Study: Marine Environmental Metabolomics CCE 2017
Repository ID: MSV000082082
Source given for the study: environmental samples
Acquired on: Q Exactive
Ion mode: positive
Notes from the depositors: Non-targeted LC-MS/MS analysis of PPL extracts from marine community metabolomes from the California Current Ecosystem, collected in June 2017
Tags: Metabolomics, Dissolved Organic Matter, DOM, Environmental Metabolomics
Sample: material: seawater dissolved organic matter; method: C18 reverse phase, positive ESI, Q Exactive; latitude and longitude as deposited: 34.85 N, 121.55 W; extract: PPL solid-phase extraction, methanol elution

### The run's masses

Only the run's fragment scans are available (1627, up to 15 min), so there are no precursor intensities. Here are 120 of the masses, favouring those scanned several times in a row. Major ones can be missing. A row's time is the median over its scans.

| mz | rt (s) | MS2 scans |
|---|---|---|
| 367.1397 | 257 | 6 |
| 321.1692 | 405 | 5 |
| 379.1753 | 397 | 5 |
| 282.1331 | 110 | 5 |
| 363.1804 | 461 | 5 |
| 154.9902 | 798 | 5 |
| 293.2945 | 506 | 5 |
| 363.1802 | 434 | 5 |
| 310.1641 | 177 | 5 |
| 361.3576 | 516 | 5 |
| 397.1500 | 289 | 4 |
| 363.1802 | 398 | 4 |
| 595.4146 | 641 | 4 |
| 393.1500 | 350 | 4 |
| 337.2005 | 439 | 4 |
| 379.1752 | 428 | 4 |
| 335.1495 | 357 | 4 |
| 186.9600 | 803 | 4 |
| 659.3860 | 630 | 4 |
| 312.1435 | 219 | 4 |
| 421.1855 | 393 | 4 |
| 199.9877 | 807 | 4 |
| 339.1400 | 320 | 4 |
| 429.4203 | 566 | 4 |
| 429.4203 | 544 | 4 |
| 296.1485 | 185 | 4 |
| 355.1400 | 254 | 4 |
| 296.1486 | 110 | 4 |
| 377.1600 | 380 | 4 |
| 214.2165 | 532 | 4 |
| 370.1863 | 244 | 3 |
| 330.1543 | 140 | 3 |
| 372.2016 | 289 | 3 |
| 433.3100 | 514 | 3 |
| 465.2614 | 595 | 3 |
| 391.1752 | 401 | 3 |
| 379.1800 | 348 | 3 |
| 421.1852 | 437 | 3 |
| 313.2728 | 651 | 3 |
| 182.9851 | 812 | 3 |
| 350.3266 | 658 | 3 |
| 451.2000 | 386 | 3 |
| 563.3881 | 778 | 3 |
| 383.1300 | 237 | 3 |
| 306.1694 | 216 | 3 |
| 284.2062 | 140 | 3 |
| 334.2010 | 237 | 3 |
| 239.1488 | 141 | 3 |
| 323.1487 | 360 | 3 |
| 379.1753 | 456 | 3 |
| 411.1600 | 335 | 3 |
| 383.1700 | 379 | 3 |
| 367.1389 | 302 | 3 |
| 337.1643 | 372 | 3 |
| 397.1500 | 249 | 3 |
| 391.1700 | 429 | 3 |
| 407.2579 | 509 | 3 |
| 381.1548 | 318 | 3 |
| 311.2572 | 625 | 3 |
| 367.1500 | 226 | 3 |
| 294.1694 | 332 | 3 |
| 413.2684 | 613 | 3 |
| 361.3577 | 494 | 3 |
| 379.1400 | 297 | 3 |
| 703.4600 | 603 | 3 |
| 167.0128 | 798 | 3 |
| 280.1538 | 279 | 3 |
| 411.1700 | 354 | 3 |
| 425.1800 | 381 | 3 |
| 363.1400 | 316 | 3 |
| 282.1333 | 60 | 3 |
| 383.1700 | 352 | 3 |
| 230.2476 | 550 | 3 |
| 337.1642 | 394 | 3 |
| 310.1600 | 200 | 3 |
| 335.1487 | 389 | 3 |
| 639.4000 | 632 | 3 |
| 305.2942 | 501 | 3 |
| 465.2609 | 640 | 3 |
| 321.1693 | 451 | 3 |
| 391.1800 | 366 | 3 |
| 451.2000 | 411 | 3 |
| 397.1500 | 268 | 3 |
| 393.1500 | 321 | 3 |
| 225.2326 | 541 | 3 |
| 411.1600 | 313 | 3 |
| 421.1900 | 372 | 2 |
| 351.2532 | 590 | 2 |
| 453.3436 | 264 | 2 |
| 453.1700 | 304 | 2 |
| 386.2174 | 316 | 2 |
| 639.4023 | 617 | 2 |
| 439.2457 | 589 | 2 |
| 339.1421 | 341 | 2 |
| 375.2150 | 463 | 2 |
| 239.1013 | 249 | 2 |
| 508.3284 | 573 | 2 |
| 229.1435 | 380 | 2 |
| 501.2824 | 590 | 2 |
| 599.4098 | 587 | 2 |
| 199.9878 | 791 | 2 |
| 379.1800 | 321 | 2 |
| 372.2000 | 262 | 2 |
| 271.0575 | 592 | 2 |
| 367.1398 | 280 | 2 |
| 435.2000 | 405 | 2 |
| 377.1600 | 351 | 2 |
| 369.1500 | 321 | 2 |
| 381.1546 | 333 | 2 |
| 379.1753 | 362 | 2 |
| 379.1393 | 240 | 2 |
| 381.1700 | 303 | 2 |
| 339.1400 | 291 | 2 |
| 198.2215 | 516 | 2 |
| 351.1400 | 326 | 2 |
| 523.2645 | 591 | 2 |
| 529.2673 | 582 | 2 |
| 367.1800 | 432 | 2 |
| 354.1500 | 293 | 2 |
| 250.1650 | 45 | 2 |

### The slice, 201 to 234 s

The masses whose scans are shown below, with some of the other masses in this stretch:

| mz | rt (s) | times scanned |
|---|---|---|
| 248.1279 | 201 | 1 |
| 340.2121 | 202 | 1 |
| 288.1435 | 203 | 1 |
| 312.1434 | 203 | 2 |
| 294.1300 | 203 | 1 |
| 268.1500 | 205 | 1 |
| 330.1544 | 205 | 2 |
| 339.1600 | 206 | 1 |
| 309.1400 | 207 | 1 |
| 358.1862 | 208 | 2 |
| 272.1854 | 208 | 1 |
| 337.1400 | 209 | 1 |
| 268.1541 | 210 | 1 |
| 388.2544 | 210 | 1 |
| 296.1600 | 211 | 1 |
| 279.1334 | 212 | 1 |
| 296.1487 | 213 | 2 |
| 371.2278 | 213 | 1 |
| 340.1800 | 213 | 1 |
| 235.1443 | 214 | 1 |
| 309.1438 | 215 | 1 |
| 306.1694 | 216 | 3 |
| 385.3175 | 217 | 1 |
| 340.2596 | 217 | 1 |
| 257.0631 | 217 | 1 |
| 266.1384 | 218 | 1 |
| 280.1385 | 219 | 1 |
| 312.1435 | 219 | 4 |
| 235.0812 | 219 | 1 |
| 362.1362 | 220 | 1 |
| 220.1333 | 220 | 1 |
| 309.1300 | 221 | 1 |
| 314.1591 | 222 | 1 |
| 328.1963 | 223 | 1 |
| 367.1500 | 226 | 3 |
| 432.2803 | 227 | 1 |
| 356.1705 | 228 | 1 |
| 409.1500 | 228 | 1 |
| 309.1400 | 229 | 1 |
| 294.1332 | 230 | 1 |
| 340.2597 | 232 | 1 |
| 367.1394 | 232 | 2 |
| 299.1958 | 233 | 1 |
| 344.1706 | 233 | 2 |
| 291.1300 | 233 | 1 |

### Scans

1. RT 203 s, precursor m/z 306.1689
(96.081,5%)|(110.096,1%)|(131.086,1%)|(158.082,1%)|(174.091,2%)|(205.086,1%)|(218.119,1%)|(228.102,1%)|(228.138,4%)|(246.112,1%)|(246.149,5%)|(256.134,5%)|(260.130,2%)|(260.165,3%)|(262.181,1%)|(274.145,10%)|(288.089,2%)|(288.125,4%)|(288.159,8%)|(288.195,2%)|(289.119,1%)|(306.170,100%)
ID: Losses from the precursor: H2O to 288.159, C2H4O2 to 246.149. Likely formula C17H23NO4 ([M+H]+, ion C17H24NO4+). Confidence 0.85.

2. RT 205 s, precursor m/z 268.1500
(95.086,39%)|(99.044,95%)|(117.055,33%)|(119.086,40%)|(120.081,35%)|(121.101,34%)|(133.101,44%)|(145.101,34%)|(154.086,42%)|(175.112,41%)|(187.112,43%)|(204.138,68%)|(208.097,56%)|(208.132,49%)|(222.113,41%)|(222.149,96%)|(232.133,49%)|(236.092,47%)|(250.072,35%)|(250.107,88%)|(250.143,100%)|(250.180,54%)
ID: Small ions: 133.101 C10H13+, 121.101 C9H13+, 117.055 C5H9O3+, 95.086 C7H11+. No formula scored well. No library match.

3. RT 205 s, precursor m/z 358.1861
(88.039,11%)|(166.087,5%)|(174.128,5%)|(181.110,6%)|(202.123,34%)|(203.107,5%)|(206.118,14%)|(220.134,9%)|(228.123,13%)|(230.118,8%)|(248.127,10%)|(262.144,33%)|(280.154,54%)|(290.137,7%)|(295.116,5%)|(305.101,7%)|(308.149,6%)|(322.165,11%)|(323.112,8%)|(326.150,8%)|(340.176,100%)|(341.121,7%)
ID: Tentative composition C17H28NO7+. Confidence 0.82.

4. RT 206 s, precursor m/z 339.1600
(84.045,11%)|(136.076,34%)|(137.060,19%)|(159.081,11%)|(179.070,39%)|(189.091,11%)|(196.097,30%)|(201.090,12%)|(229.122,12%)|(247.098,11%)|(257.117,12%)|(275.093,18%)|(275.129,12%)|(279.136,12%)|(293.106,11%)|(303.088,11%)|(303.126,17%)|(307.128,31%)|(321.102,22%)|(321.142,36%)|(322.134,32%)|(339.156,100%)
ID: Reads as calcium adduct ion (CaC12H30N3O3Cl+). Confidence 0.55.

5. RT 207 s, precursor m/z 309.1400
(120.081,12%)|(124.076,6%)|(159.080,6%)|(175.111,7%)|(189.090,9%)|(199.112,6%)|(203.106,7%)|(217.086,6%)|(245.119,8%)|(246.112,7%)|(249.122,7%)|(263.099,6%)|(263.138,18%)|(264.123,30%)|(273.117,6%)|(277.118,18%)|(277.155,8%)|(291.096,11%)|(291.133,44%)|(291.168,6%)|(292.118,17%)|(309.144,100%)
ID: Reads as calcium adduct ion (CaC10H27N3O3S+). Confidence 0.53.

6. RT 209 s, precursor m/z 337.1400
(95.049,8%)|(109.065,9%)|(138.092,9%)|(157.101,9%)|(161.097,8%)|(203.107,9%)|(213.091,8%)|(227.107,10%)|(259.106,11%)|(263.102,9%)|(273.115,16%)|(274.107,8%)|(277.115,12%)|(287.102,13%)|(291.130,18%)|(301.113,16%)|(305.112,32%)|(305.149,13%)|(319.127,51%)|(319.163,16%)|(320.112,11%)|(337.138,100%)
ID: Tentative composition C16H21N2O6+. Confidence 0.76.

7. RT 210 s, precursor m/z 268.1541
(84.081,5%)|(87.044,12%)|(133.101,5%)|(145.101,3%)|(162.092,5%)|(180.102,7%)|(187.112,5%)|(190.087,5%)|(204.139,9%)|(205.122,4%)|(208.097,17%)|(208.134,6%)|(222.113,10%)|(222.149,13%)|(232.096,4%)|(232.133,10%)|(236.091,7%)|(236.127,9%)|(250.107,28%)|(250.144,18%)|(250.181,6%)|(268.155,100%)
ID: Losses from the precursor: H2O to 250.144, 2 H2O to 232.133, CH2O2 to 222.149, C2H6O to 222.113. Tentative composition C14H22NO4+. Confidence 0.61.

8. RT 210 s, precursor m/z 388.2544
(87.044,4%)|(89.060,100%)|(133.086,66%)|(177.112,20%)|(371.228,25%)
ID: [M+NH4]+ of C16H34O9: Octaethylene glycol, OCCOCCOCCOCCOCCOCCOCCOCCO. Confidence 0.91. Class: Organooxygen compounds.
Possible structures for C16H34O9 [M+NH4]+ (probability):
- 91% Octaethylene glycol, OCCOCCOCCOCCOCCOCCOCCOCCO
- 9% other

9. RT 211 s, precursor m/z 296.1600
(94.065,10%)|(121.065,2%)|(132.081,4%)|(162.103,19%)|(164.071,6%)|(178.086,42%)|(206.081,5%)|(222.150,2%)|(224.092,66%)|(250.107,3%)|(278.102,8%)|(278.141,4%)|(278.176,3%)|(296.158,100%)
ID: Small ions: 162.103 C9H12N3+, 132.081 C9H10N+, 94.065 C6H8N+. Tentative formulas, best first: C14H22N3O4+, score 0.31. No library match.

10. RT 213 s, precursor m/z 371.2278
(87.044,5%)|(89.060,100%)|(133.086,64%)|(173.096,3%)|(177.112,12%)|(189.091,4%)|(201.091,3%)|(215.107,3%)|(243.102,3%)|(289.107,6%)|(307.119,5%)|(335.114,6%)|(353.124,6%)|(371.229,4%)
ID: Comes out with scan 8, and the two masses fit one molecule, C16H34O9, as [M+NH4]+ there and [M+H]+ here. [M+H]+ of C16H34O9; best candidate, uncertain: Octaethylene glycol, OCCOCCOCCOCCOCCOCCOCCOCCO. Confidence 0.64.
Possible structures for C16H34O9 [M+H]+ (probability):
- 64% Octaethylene glycol, OCCOCCOCCOCCOCCOCCOCCOCCO
- 36% other

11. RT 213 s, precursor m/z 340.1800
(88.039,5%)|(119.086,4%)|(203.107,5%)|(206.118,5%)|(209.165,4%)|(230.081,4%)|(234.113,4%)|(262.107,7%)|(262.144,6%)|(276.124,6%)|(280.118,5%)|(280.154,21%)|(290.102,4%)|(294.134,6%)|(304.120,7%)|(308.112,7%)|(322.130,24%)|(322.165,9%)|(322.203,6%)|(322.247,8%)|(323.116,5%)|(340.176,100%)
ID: Reads as calcium adduct ion (CaC16H30NO4+). Confidence 0.51.

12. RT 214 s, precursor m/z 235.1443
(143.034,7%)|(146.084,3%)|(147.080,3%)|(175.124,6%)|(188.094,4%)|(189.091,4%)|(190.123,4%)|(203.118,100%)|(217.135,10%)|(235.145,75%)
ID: Losses from the precursor: H2O to 217.135, CH4O to 203.118. Likely formula C13H18N2O2 ([M+H]+, ion C13H19N2O2+). Confidence 0.72.

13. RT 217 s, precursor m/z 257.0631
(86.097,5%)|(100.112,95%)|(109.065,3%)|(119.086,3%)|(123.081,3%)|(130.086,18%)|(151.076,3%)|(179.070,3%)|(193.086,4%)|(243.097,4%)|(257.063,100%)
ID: No formula scored well. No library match.

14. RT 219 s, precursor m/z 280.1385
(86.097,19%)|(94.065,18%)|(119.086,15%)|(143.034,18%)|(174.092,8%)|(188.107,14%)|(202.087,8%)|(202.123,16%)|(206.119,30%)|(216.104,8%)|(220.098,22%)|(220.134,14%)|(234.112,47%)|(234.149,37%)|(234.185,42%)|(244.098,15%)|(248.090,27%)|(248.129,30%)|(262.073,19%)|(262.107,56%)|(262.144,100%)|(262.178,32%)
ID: Small ions: 119.086 C9H11+, 94.065 C6H8N+, 86.097 C5H12N+. No formula scored well. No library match.

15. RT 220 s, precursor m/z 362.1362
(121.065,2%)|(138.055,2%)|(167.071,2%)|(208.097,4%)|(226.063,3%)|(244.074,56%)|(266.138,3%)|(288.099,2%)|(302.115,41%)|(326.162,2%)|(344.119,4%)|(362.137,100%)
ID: Losses from the precursor: C2H4O2 to 302.115. Tentative formulas, best first: C15H25NO7P+, score 0.08. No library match.

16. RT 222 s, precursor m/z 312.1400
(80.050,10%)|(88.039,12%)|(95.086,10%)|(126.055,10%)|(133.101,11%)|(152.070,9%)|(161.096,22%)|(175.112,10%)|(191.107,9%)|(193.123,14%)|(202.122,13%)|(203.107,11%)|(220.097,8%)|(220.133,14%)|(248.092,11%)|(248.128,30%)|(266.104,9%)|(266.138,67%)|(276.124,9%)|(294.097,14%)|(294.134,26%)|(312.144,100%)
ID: Small ions: 133.101 C10H13+, 126.055 C6H8NO2+, 95.086 C7H11+, 88.039 C3H6NO2+, 80.050 C5H6N+. No formula scored well. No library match.

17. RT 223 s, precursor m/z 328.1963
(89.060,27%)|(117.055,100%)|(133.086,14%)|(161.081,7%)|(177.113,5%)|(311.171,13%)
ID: Losses from the precursor: NH3 to 311.171. [M+NH4]+ of C13H26O8, probably COC(=O)COCCOCCOCCOCCOCCO. Confidence 0.72.
Possible structures for C13H26O8 [M+NH4]+ (probability):
- 72% COC(=O)COCCOCCOCCOCCOCCO
- 28% other

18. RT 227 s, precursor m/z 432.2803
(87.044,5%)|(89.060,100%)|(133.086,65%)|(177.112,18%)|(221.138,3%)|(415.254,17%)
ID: Losses from the precursor: NH3 to 415.254. [M+NH4]+ of C18H38O10, probably Nonaethylene glycol, OCCOCCOCCOCCOCCOCCOCCOCCOCCO. Confidence 0.88.
Possible structures for C18H38O10 [M+NH4]+ (probability):
- 88% Nonaethylene glycol, OCCOCCOCCOCCOCCOCCOCCOCCOCCO
- 12% other

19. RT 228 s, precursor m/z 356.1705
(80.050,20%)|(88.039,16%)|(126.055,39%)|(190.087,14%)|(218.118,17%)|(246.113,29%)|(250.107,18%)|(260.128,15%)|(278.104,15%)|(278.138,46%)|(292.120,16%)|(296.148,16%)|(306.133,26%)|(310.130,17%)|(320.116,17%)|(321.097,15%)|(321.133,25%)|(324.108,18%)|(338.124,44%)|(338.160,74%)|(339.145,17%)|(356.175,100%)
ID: Losses from the precursor: NH3 to 339.145, H2O to 338.160, H2O + NH3 to 321.133, C2H6O to 310.130. Small ions: 126.055 C6H8NO2+, 88.039 C3H6NO2+, 80.050 C5H6N+. No formula scored well. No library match.

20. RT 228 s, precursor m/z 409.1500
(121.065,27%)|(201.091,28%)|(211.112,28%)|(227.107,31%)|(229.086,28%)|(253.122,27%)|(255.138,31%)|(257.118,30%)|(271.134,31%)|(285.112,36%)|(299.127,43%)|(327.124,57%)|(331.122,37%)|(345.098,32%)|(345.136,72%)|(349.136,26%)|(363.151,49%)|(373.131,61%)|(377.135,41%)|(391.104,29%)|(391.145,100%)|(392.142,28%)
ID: Losses from the precursor: C6H12O6 to 229.086. Small ions: 121.065 C8H9O+. No formula scored well. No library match.

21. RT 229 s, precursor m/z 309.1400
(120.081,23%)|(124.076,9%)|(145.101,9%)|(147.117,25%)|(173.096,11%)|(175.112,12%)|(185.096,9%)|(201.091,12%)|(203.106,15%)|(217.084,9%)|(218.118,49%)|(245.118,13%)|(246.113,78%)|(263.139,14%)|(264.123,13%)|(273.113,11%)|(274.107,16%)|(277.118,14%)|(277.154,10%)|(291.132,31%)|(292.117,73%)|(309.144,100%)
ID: Reads as calcium adduct ion (CaC10H27N3O3S+). Confidence 0.59.

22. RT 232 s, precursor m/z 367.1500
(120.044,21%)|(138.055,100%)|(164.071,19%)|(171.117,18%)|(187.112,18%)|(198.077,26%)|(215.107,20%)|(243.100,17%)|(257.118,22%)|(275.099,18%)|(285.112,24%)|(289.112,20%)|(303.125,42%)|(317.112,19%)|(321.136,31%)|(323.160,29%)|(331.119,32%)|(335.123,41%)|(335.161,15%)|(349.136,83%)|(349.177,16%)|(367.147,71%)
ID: Losses from the precursor: CO2 to 323.160, C8H13NO5 to 164.071. Small ions: 171.117 C13H15+, 138.055 C7H8NO2+. No formula scored well. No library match.

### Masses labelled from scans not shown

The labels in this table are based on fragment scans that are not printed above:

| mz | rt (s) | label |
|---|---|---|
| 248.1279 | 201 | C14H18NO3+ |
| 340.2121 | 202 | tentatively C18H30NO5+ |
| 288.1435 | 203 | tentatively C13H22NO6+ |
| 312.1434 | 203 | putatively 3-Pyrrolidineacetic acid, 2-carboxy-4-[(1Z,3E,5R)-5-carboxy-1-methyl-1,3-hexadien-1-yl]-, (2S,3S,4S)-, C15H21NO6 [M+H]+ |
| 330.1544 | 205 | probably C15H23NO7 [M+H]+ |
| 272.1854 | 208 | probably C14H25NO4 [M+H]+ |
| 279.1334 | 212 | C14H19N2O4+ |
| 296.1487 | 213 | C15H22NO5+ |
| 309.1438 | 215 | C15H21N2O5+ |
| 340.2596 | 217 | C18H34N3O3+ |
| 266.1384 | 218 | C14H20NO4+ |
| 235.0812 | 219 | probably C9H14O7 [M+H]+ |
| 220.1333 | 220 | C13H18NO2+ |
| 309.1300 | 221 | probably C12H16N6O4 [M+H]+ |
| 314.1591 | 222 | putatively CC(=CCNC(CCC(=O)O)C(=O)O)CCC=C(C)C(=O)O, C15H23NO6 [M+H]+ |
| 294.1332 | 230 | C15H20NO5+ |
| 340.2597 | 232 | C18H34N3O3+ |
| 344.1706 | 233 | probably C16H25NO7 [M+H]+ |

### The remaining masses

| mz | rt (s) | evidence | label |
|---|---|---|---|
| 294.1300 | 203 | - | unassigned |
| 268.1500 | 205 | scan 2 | unassigned |
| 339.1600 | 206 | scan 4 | probably a calcium adduct ion |
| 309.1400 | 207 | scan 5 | probably a calcium adduct ion |
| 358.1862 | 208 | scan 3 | tentatively C17H28NO7+ |
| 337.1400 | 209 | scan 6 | tentatively C16H21N2O6+ |
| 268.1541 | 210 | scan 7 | tentatively C14H22NO4+ |
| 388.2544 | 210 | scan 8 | Octaethylene glycol, C16H34O9 [M+NH4]+, usually a lab contaminant |
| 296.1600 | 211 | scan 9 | unassigned |
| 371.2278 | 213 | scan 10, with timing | probably [M+H]+ of the molecule that gives 388.2544 (Octaethylene glycol), usually a lab contaminant |
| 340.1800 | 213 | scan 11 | probably a calcium adduct ion |
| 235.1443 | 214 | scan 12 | probably C13H18N2O2 [M+H]+ |
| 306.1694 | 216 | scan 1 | probably C17H23NO4 [M+H]+ |
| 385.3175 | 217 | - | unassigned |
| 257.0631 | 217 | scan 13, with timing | probably [M+Na]+ of the molecule that gives 235.0812 (C9H14O7) |
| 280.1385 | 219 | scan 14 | unassigned |
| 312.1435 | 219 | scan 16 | unassigned |
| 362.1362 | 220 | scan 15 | unassigned |
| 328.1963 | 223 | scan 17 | likely COC(=O)COCCOCCOCCOCCOCCO, C13H26O8 [M+NH4]+, usually a lab contaminant |
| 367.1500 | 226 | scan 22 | unassigned |
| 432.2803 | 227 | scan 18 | likely Nonaethylene glycol, C18H38O10 [M+NH4]+, usually a lab contaminant |
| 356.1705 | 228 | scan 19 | unassigned |
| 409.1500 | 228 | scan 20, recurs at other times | unassigned (perhaps background, or a peak's tail) |
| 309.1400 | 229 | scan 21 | probably a calcium adduct ion |
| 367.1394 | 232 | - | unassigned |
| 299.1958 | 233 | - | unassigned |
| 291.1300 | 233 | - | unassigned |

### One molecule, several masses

- At 210 s, 2 masses probably come from one molecule, Octaethylene glycol (C16H34O9), usually a lab contaminant: 388.2544 [M+NH4]+ and 371.2278 [M+H]+.
- At 219 s, 2 masses probably come from one molecule, C9H14O7: 235.0812 [M+H]+ and 257.0631 [M+Na]+.